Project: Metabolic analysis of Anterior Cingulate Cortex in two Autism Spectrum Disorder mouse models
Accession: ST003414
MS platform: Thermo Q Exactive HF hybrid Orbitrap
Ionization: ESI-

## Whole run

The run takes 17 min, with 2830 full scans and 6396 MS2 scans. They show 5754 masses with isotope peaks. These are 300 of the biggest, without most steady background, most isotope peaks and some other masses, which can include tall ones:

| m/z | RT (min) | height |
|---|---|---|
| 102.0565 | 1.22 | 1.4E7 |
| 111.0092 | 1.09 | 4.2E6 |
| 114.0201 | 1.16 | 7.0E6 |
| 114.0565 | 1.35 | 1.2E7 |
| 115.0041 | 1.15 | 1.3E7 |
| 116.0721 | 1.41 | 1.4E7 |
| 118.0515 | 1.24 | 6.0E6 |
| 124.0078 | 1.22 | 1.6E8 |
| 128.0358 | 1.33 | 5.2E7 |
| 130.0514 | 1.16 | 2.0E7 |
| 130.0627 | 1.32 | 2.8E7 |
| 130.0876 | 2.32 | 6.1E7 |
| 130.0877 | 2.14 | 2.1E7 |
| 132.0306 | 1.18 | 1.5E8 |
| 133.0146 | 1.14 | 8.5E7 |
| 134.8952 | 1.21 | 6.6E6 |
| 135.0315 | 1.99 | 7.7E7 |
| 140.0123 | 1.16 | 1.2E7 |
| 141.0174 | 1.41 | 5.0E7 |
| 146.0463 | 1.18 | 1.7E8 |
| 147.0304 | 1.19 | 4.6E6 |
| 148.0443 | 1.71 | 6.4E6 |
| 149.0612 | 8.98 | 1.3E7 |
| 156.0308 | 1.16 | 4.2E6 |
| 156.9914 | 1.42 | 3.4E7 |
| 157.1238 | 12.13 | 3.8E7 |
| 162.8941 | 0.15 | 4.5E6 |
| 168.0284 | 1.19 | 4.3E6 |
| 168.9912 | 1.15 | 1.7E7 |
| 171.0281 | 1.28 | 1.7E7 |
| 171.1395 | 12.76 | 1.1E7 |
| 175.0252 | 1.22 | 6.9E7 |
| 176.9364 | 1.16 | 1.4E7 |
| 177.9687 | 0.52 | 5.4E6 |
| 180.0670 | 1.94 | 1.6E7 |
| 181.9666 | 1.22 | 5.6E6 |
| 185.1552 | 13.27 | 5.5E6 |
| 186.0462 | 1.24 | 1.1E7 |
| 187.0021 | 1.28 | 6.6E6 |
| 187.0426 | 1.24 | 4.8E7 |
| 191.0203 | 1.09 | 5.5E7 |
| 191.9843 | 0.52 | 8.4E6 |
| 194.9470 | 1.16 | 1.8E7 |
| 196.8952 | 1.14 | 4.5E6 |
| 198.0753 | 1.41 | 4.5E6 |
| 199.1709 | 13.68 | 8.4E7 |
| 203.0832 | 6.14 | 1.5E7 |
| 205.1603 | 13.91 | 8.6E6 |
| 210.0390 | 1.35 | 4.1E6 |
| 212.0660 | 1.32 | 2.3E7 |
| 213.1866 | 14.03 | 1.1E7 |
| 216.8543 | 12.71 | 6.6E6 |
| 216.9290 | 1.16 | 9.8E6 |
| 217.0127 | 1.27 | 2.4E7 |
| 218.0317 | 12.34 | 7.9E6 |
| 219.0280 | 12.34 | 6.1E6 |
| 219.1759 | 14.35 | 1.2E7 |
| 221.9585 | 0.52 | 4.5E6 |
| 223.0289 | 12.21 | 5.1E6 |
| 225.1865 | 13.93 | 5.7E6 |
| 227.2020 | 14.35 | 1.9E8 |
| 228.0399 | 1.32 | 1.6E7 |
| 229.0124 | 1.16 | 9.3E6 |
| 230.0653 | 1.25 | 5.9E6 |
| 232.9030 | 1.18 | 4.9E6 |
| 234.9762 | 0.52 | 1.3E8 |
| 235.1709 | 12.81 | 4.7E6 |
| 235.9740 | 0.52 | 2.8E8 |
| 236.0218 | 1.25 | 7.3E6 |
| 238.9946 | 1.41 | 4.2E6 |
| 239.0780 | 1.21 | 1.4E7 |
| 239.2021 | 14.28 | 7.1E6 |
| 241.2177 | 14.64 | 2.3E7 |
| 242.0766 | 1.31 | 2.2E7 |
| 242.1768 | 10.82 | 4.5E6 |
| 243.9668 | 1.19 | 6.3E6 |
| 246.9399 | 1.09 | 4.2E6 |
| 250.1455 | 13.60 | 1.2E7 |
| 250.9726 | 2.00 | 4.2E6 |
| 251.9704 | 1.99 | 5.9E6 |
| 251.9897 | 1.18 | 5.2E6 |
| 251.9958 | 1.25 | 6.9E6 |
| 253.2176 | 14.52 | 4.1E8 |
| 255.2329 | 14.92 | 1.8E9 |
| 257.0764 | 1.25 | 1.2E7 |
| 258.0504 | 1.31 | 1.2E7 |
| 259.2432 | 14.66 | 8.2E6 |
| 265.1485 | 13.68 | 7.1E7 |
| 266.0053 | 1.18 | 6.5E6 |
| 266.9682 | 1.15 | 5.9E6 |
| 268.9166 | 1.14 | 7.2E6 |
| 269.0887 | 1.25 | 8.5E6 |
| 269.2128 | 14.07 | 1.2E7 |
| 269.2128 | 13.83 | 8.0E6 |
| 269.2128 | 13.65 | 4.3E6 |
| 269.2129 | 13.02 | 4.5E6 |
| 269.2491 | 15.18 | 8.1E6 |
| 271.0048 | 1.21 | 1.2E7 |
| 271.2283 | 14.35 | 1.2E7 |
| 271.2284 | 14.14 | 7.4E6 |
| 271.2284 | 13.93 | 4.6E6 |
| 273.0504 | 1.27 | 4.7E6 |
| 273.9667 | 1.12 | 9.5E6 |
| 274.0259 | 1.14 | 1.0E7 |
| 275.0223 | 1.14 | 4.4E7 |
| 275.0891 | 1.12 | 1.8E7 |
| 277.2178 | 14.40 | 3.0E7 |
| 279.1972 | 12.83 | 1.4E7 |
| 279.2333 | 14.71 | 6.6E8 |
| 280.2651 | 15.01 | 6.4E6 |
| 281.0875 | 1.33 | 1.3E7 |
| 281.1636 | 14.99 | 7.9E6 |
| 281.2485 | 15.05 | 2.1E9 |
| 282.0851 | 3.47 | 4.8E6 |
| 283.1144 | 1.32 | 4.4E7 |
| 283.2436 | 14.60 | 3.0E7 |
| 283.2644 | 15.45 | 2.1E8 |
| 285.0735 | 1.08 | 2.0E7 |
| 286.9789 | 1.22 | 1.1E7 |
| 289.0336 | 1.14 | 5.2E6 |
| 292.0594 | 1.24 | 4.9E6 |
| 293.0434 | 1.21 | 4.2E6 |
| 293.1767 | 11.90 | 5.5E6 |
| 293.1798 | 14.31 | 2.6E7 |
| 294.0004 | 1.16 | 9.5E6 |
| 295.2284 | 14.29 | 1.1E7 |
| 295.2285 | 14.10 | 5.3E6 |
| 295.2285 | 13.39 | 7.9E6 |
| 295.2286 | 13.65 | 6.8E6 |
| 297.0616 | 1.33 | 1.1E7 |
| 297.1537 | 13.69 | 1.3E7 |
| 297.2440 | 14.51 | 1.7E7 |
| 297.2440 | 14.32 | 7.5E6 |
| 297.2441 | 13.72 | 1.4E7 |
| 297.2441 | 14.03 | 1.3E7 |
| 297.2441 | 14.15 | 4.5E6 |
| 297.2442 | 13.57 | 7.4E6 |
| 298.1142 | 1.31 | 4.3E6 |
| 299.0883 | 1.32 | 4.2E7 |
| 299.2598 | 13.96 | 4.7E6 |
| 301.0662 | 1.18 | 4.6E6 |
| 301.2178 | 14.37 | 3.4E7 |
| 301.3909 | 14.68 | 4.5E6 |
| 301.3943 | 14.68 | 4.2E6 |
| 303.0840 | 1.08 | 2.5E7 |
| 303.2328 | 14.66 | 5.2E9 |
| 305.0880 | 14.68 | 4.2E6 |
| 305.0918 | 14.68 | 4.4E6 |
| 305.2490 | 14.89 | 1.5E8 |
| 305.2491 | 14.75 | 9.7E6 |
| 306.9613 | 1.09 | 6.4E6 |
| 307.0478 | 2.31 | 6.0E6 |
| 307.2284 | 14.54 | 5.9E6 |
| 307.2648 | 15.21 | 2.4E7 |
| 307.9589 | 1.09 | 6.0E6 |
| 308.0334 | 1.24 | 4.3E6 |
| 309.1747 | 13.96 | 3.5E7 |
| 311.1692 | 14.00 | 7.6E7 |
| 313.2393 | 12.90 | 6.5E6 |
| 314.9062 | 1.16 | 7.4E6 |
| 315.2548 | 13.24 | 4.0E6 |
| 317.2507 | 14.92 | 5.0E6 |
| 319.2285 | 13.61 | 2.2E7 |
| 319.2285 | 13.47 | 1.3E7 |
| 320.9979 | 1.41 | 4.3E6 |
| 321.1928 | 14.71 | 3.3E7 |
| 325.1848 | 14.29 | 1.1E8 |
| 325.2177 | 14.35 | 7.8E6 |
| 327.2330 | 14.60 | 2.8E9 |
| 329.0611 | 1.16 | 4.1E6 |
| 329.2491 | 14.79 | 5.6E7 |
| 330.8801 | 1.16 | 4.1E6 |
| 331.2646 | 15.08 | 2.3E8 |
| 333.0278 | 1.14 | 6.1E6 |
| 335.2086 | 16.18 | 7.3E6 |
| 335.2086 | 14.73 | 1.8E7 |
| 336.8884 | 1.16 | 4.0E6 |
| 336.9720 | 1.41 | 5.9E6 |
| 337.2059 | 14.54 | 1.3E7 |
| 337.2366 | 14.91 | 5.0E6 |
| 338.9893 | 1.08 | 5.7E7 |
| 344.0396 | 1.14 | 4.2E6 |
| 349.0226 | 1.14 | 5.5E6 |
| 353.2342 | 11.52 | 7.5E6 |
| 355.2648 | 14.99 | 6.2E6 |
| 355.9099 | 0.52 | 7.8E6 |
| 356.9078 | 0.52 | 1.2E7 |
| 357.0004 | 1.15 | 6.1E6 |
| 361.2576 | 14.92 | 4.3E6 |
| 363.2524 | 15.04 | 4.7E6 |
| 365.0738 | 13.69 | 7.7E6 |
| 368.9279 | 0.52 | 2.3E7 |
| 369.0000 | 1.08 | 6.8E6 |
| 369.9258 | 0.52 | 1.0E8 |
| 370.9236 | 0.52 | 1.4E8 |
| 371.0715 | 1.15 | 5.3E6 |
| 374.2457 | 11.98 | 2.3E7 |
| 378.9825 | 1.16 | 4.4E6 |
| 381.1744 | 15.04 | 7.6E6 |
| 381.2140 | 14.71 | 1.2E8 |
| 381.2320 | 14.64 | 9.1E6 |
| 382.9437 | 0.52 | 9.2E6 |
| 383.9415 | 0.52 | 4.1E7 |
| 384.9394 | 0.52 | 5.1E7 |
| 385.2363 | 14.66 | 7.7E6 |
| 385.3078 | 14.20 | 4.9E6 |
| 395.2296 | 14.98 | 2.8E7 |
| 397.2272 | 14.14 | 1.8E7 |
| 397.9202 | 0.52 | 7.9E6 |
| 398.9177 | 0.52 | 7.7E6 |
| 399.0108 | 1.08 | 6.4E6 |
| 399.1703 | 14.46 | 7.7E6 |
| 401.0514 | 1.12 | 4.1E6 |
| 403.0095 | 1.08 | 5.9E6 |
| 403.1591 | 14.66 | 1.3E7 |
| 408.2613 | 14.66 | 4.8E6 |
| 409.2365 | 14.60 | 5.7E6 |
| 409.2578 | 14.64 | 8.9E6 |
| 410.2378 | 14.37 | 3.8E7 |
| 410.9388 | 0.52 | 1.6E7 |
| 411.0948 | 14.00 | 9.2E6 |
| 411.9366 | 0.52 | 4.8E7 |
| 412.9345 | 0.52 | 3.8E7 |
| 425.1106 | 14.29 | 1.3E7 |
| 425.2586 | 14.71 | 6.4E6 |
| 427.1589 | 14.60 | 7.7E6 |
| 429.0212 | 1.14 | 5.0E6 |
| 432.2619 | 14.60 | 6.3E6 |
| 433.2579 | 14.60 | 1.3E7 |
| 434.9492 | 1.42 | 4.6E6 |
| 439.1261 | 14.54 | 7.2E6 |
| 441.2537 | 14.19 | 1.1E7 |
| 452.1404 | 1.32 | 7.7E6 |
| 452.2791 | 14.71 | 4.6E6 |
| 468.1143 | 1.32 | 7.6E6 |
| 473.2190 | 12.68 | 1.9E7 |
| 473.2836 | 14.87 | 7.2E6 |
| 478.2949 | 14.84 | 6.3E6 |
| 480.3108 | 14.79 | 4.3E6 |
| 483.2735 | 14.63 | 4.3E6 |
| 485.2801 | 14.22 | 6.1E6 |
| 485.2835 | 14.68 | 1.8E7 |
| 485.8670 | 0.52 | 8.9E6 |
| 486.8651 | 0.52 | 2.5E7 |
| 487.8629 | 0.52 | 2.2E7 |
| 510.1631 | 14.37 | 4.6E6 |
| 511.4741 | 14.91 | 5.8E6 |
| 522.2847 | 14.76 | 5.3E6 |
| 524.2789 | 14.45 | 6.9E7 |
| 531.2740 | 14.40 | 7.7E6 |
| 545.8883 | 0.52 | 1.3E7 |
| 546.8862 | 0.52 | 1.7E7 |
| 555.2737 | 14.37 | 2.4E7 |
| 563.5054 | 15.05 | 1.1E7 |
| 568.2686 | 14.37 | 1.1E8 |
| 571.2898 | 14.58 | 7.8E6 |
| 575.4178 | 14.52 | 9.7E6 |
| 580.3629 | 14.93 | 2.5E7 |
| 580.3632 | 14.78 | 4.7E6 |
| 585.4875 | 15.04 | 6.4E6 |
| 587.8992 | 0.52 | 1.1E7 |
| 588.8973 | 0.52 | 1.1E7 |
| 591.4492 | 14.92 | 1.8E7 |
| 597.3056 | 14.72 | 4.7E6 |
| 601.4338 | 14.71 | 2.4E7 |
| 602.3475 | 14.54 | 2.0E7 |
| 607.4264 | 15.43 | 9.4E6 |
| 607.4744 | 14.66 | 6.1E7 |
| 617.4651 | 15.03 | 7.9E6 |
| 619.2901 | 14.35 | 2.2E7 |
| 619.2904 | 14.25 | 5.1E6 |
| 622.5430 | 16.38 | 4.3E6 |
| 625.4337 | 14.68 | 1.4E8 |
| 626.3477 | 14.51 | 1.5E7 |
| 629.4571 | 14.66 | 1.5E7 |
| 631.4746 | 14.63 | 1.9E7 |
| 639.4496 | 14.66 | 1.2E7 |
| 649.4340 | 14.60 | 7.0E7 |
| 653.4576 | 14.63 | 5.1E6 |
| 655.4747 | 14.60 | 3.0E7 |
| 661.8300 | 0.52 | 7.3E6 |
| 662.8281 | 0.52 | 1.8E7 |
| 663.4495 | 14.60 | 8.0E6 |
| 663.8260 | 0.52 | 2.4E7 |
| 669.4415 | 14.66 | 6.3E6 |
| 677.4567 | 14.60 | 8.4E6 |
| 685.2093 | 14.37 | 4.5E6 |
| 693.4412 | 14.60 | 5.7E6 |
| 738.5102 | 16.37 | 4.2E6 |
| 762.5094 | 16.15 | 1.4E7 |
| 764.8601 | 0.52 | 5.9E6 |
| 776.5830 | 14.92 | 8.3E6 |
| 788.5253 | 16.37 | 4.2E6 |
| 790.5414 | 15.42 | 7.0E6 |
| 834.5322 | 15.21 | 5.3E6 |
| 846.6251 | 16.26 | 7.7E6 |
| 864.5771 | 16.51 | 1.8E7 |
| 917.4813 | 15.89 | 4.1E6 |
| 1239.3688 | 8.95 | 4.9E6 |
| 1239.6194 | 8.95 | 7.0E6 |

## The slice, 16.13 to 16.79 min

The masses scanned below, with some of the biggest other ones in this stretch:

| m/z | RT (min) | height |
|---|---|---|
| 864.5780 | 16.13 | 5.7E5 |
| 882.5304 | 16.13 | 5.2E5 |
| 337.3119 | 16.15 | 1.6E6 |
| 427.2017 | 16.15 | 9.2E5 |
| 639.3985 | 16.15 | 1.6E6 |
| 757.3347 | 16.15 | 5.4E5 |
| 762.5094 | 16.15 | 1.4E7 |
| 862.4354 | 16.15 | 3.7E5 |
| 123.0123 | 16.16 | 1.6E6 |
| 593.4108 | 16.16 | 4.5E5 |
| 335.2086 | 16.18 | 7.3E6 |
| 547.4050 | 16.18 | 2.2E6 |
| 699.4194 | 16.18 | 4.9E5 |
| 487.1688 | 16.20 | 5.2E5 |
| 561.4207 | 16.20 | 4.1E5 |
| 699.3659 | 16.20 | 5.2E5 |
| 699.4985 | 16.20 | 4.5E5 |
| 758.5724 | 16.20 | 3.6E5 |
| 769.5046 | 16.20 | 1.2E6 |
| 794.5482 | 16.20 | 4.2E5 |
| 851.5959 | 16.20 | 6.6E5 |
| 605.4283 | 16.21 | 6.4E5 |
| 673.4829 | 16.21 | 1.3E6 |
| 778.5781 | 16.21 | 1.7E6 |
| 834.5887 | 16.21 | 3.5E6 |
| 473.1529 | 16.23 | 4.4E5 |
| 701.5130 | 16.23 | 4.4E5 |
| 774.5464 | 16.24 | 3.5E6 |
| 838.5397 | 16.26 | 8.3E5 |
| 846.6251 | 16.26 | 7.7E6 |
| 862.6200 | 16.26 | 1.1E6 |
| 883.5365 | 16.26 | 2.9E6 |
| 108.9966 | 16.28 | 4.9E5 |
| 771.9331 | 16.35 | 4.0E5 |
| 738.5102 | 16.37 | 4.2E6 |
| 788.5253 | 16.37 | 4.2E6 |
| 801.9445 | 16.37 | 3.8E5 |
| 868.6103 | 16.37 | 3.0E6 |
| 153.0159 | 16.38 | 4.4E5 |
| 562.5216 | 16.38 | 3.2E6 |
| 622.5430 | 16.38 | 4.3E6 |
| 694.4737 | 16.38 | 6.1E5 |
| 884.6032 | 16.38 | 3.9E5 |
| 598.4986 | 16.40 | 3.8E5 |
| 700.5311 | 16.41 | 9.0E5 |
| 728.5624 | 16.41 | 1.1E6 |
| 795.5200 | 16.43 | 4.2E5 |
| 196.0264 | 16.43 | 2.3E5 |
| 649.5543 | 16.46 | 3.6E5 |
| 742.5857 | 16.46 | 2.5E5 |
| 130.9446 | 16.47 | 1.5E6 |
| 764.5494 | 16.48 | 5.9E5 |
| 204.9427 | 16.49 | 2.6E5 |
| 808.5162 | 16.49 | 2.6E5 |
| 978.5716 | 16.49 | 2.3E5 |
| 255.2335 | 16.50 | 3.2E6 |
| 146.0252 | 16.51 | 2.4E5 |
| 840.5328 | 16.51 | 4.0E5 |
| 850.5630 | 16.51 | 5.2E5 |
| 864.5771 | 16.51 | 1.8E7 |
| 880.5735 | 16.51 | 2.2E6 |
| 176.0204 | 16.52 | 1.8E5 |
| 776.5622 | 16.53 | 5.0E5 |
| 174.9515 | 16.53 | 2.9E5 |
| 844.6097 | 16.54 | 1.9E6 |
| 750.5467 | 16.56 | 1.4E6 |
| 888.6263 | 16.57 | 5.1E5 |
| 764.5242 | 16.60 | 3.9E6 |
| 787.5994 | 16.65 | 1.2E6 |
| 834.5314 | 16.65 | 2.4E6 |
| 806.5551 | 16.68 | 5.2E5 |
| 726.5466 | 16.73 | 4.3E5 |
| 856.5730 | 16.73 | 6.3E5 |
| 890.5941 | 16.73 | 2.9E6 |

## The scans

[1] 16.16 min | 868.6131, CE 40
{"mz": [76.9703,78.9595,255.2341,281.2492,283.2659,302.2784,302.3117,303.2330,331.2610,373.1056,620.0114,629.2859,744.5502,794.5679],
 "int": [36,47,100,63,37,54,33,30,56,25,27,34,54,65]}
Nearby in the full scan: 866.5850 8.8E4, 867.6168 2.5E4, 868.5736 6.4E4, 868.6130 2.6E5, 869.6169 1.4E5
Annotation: Fragments are those of a phosphatidylcholine. Mass fits PC 18:0_20:4, C46H84NO8P, as [M+CH3COO]-.

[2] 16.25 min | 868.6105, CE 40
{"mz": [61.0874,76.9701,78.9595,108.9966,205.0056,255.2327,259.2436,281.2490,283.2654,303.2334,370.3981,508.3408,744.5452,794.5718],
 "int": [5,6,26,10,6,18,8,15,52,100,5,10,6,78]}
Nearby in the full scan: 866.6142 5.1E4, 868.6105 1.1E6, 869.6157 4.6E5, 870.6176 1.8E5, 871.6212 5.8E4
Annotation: PC 18:0_20:4, C46H84NO8P, [M+CH3COO]-; phosphatidylcholine by its class-specific fragments.

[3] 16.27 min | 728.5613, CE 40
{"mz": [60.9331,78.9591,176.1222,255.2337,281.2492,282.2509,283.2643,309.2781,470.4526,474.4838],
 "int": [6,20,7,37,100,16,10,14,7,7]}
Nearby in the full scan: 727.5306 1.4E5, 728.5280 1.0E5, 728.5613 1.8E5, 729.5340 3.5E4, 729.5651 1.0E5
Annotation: Ion C41H79NO7P-, likely [M-H]- of C41H80NO7P; structure open. Class: Glycerophospholipids.

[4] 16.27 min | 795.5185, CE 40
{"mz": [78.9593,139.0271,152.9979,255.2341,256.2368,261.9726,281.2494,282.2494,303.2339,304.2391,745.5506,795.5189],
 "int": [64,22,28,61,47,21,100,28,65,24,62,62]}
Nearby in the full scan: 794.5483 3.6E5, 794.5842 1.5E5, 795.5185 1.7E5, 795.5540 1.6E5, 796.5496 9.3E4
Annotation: Ion C44H76O10P-, likely [M-H]- of C44H77O10P; structure open. Class: Glycerophospholipids.

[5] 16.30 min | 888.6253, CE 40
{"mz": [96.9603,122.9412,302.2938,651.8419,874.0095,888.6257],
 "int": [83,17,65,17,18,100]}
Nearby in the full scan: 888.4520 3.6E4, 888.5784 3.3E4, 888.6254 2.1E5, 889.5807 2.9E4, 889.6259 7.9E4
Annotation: Tentatively the lipid SHexCer 42:2;O2 (C48H91NO11S, [M-H]-).

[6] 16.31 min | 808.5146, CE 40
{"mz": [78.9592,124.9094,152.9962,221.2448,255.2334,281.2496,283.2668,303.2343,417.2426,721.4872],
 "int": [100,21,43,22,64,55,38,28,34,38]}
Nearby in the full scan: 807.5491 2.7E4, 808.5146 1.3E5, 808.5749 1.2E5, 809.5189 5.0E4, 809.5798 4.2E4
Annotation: phosphatidylserine; PS 18:1_20:4; C44H76NO10P; [M-H]-. Double-bond positions are not determined.

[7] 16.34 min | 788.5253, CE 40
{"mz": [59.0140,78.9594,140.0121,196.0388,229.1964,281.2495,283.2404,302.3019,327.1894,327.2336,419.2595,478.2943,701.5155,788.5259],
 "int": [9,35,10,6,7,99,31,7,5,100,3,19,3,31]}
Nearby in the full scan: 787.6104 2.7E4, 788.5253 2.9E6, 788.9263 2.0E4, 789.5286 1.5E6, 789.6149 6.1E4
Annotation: Fragments are those of a phosphatidylethanolamine. Mass fits PE 18:1_22:6, C45H76NO8P, as [M-H]-.

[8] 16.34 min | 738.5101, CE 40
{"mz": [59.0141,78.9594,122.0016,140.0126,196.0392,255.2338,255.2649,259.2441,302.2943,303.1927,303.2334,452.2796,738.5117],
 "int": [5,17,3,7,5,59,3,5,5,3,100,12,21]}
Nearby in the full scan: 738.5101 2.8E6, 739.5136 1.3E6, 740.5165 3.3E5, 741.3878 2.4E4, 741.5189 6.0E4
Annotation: Fragments are those of a phosphatidylethanolamine. Mass fits PE 16:0_20:4, C41H74NO8P, as [M-H]-. Double-bond positions are not determined.

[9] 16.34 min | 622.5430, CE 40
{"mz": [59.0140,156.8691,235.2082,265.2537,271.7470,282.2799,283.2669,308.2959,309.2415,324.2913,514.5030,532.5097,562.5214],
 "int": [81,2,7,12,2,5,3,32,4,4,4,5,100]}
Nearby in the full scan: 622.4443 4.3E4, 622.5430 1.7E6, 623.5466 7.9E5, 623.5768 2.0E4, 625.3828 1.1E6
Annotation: The ion is C38H72NO5-. Class: Fatty Acyls.

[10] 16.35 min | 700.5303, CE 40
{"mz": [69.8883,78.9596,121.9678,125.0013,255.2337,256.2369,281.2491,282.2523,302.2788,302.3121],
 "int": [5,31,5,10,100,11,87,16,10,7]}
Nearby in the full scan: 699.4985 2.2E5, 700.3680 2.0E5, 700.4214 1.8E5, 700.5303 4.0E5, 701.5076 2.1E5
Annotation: Ion C39H75NO7P-, likely [M-H]- of C39H76NO7P; structure open. Class: Glycerophospholipids.

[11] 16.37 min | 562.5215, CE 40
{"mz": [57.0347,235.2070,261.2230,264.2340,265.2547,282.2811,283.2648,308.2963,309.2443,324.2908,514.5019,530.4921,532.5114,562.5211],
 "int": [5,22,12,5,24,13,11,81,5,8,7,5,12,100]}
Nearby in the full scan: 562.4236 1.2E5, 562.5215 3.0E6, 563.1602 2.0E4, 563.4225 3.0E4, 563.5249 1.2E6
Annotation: Appears at about the same time as scan 9, and together they fit one molecule, C36H69NO3, as [M+CH3COO]- there and [M-H]- here. So this ion is probably C36H68NO3-.

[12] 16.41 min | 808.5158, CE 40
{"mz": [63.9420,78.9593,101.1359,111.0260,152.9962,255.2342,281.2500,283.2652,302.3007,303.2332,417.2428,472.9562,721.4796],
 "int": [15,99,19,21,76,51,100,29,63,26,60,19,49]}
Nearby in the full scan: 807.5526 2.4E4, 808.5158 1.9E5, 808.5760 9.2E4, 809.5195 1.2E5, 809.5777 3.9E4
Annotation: phosphatidylserine; PS 18:1_20:4; C44H76NO10P; [M-H]-. Chain lengths come from the fragments; sn-positions and double-bond positions are open.

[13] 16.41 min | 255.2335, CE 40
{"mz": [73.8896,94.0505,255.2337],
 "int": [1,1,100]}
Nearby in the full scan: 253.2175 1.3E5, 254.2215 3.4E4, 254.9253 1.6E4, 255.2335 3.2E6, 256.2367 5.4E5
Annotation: Ion formula probably C16H31O2-. A better scan would help confirm this.

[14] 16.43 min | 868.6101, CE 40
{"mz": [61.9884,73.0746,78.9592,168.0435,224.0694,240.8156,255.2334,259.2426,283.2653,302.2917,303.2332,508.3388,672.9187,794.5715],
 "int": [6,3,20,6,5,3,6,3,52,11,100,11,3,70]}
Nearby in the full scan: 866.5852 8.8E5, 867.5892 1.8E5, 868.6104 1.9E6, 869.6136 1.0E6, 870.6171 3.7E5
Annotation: Fragments are those of a phosphatidylcholine. Mass fits PC 18:0_20:4, C46H84NO8P, as [M+CH3COO]-.

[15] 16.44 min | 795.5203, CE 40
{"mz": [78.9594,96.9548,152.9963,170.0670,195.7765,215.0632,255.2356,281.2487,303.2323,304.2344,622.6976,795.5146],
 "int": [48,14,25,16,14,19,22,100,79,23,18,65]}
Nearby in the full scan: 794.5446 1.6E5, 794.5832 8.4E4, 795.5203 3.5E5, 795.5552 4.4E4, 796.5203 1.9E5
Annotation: Level 3: PG 18:1_20:4 | C44H77O10P | [M-H]-.

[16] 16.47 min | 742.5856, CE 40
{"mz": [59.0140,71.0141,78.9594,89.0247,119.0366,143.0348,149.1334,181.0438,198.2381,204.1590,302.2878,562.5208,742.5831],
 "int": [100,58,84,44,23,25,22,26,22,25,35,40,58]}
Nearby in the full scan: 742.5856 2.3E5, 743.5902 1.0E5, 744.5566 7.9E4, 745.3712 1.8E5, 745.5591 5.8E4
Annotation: Precursor loses C6H12O6 to 562.5208. Ion C42H80NO9-, likely [M-H]- of C42H81NO9; structure open.

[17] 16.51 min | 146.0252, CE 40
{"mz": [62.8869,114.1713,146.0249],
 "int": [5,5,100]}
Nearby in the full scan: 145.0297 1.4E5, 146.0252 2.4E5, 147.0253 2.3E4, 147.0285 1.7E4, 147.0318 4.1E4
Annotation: The ion is C8H4NO2-. A better scan would help confirm this.

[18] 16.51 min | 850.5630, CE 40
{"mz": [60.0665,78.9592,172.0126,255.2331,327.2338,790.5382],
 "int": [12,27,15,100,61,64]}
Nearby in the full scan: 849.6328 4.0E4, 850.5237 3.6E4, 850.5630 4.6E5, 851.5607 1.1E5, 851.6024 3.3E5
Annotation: PC 16:0_22:6, C46H80NO8P, [M+HCOO]-; phosphatidylcholine by its class-specific fragments.

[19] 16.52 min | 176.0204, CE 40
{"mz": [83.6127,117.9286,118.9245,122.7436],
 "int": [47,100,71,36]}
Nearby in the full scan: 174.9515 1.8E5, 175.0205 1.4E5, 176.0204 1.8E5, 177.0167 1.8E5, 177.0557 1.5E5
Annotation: Reads as inorganic or metal-containing ion. A better scan would help confirm this.

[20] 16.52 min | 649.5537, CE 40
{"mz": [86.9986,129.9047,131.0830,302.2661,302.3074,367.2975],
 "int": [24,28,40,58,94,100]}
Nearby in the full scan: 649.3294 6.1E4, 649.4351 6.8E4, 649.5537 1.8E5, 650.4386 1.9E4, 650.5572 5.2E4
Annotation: [M-H]- of C39H74N2O5; a weak lead is CCCCCCCCC=CCCCCCCCC(=O)OC(CCCCCCCC)CCCCCCC(=O)NC(CCCN)C(=O)O or something close to it. Class: Carboxylic acids and derivatives.
Structure candidates for C39H74N2O5 [M-H]-, most likely first: CCCCCCCCC=CCCCCCCCC(=O)OC(CCCCCCCC)CCCCCCC(=O)NC(CCCN)C(=O)O, p=34%; CCCCCCCCC=CCCCCCCCC(=O)OC(CCCCCCCCCCCCC)CC(=O)NC(CCCN)C(=O)O (in silico), p=4%; CCCCCCC=CCCCCCCCC(=O)OC(CCCCCCCCC)CCCCCCCC(=O)NC(CCCN)C(=O)O, p=4%; other, p=58%

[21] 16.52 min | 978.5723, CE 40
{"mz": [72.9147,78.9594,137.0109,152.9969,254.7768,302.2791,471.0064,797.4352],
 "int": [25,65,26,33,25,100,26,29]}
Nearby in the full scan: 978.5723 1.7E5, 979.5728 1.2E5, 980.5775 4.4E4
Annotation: Ion formula probably C50H84F3NO12P-. Another ion of the same compound would help confirm this.

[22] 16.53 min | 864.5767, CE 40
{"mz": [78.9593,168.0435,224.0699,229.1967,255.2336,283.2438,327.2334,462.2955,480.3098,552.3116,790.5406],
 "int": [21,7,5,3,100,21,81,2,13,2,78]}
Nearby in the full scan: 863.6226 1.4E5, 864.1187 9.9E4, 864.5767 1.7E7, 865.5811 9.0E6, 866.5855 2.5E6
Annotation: Comes out with scan 18, and together they fit one molecule, C46H80NO8P, as [M+HCOO]- there and [M+CH3COO]- here. Lipid: PC 16:0_22:6 (C46H80NO8P, [M+CH3COO]-). Chain lengths come from the fragments; sn-positions and double-bond positions are open.

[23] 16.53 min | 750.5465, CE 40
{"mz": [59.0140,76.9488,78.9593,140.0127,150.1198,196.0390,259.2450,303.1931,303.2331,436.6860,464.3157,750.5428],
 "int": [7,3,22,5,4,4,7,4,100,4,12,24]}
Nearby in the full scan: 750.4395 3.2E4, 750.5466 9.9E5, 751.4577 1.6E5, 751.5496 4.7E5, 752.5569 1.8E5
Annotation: Ion C43H77NO7P-, likely [M-H]- of C43H78NO7P; structure open. Class: Glycerophospholipids.

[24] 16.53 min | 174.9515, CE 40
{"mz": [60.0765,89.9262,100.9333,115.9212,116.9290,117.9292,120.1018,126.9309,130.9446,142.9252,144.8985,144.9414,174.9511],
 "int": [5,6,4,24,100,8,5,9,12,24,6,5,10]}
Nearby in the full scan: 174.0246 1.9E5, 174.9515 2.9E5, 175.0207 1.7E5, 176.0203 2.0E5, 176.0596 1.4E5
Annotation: Reads as inorganic or metal-containing ion. The spectrum may be mixed.

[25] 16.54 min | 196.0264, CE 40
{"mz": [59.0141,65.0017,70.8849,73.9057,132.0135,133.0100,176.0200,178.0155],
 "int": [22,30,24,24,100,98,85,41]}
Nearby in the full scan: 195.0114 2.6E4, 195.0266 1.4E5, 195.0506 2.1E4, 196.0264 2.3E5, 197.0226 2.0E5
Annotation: Precursor loses H2O to 178.0155, HF to 176.0200. Formula: undetermined. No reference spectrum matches.

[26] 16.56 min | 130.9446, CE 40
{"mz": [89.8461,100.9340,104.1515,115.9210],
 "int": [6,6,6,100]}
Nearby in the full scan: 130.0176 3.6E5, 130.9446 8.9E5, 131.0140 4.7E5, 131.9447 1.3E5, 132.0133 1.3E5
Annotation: Reads as inorganic or metal-containing ion.

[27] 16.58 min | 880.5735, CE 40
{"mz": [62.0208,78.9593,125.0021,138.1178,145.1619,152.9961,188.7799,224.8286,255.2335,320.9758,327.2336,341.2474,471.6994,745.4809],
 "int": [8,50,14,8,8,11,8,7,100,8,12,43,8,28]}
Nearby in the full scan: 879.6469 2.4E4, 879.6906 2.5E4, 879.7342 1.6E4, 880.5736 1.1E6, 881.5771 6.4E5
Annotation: Ion formula probably C48H83NO11P-. A better scan would help confirm this.

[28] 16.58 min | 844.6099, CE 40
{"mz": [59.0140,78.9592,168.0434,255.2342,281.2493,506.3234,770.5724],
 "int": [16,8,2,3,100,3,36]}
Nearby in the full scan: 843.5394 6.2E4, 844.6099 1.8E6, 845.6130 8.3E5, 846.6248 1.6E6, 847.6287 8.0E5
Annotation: Level 3: PC 18:1_18:1 | C44H84NO8P | [M+CH3COO]-.

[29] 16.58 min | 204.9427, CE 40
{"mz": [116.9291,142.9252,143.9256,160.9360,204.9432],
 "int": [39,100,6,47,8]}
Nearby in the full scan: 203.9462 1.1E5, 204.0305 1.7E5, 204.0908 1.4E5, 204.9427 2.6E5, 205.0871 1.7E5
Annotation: Reads as inorganic or metal-containing ion. The spectrum may be mixed.

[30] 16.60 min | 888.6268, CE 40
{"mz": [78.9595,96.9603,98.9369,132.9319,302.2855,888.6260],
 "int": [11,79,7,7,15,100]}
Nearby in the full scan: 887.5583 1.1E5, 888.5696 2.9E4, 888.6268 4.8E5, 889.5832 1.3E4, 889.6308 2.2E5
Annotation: Tentatively the lipid SHexCer 42:2;O2 (C48H91NO11S, [M-H]-).

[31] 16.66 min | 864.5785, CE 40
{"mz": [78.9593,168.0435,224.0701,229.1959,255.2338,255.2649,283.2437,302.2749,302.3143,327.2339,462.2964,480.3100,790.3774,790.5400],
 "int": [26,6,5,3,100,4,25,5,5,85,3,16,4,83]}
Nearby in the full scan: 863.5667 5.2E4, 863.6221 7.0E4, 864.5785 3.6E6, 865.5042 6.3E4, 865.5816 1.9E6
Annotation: Elutes with scan 18, and the two masses fit one molecule, C46H80NO8P, as [M+HCOO]- there and [M+CH3COO]- here. Lipid: PC 16:0_22:6 (C46H80NO8P, [M+CH3COO]-). Double-bond positions are not determined.

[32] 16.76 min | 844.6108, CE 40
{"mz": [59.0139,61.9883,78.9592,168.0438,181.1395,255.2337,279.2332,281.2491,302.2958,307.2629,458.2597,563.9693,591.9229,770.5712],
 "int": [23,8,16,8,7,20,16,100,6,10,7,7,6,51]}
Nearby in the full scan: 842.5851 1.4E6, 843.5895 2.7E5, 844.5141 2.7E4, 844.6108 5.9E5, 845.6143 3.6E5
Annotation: Fragments are those of a phosphatidylcholine. Mass fits PC 18:1_18:1, C44H84NO8P, as [M+CH3COO]-. Double-bond positions are not determined.

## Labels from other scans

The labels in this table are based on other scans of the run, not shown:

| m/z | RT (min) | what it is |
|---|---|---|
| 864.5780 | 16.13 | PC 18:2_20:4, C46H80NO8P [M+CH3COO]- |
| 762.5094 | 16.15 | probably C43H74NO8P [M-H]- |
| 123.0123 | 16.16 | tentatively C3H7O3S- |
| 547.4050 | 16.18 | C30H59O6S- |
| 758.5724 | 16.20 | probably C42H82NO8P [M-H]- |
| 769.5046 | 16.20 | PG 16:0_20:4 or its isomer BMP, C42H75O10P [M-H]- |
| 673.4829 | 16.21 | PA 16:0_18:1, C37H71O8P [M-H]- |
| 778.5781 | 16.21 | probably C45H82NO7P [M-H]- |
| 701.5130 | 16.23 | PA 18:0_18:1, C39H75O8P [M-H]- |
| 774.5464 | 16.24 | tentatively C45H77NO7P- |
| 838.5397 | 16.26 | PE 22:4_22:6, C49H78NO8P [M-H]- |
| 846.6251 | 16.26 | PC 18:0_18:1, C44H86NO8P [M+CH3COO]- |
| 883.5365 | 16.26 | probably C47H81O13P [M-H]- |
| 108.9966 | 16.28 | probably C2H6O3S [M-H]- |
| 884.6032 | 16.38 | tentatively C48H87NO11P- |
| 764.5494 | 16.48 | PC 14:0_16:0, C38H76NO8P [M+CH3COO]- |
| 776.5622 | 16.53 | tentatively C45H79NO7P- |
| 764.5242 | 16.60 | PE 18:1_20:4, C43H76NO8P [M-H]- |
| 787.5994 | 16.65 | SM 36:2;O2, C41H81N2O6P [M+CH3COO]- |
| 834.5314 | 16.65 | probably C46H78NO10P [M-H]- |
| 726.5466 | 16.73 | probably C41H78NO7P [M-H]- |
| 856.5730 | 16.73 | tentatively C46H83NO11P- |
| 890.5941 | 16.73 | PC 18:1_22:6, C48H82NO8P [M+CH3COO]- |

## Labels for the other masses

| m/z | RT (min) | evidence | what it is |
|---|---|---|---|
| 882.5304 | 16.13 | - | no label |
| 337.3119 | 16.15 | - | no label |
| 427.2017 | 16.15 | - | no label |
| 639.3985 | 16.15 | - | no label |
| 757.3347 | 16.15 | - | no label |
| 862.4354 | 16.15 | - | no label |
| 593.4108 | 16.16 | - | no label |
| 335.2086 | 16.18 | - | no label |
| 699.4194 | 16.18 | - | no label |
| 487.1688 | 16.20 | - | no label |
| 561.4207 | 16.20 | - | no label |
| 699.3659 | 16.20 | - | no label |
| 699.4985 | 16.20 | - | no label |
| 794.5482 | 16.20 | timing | probably [M+Cl]- of the molecule that gives 758.5724 (C42H82NO8P) |
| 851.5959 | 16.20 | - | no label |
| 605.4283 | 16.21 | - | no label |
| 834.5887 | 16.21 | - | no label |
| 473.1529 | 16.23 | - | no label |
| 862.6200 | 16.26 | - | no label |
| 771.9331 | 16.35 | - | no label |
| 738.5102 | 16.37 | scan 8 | PE 16:0_20:4, C41H74NO8P [M-H]- |
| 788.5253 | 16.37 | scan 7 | PE 18:1_22:6, C45H76NO8P [M-H]- |
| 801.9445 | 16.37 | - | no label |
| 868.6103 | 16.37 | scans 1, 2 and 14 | PC 18:0_20:4, C46H84NO8P [M+CH3COO]- |
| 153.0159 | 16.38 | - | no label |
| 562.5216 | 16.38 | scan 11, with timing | probably [M-H]- of the molecule that gives 622.5430 (C36H69NO3) |
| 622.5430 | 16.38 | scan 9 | C38H72NO5-, which with 562.5216 and 598.4986 fits [M+CH3COO]- of C36H69NO3 |
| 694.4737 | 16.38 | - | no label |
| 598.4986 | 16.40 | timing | probably [M+Cl]- of the molecule that gives 622.5430 (C36H69NO3) |
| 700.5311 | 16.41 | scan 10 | probably C39H76NO7P [M-H]- |
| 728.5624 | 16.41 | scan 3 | probably C41H80NO7P [M-H]- |
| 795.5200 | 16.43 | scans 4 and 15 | PG 18:1_20:4 or its isomer BMP, C44H77O10P [M-H]- |
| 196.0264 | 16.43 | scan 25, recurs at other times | no label (perhaps background, or a peak's tail) |
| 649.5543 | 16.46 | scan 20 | tentatively CCCCCCCCC=CCCCCCCCC(=O)OC(CCCCCCCC)CCCCCCC(=O)NC(CCCN)C(=O)O or an isomer, C39H74N2O5 [M-H]- |
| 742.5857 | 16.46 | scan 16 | probably C42H81NO9 [M-H]- |
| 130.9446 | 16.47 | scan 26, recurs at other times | probably an inorganic or metal-containing ion (perhaps background, or a peak's tail) |
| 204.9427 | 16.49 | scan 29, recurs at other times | probably an inorganic or metal-containing ion (perhaps background, or a peak's tail) |
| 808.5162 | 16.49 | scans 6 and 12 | PS 18:1_20:4, C44H76NO10P [M-H]- |
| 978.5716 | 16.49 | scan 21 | tentatively C50H84F3NO12P- |
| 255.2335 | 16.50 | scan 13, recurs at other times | tentatively C16H31O2- (perhaps background, or a peak's tail) |
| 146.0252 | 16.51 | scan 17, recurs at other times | probably C8H4NO2- (perhaps background, or a peak's tail) |
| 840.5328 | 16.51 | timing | probably [M+Cl]- of the molecule that gives 864.5771 (PC 16:0_22:6) |
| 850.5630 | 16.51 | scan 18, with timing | probably [M+HCOO]- of the molecule that gives 864.5771 (PC 16:0_22:6) |
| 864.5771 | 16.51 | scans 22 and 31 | PC 16:0_22:6, C46H80NO8P [M+CH3COO]- |
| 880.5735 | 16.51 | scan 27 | tentatively C48H83NO11P- |
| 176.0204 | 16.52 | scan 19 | probably an inorganic or metal-containing ion |
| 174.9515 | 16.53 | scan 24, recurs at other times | probably an inorganic or metal-containing ion (perhaps background, or a peak's tail) |
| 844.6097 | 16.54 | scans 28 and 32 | PC 18:1_18:1, C44H84NO8P [M+CH3COO]- |
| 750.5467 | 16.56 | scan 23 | probably C43H78NO7P [M-H]- |
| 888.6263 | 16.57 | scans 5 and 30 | tentatively SHexCer 42:2;O2, C48H91NO11S [M-H]- |
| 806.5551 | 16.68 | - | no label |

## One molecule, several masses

- At 16.20 min, 2 masses probably come from one molecule, C42H82NO8P: 758.5724 [M-H]- and 794.5482 [M+Cl]-.
- At 16.38 min, 3 masses probably come from one molecule, C36H69NO3: 622.5430 [M+CH3COO]-, 562.5216 [M-H]- and 598.4986 [M+Cl]-.
- At 16.51 min, 3 masses probably come from one molecule, PC 16:0_22:6 (C46H80NO8P): 864.5771 [M+CH3COO]-, 850.5630 [M+HCOO]- and 840.5328 [M+Cl]-.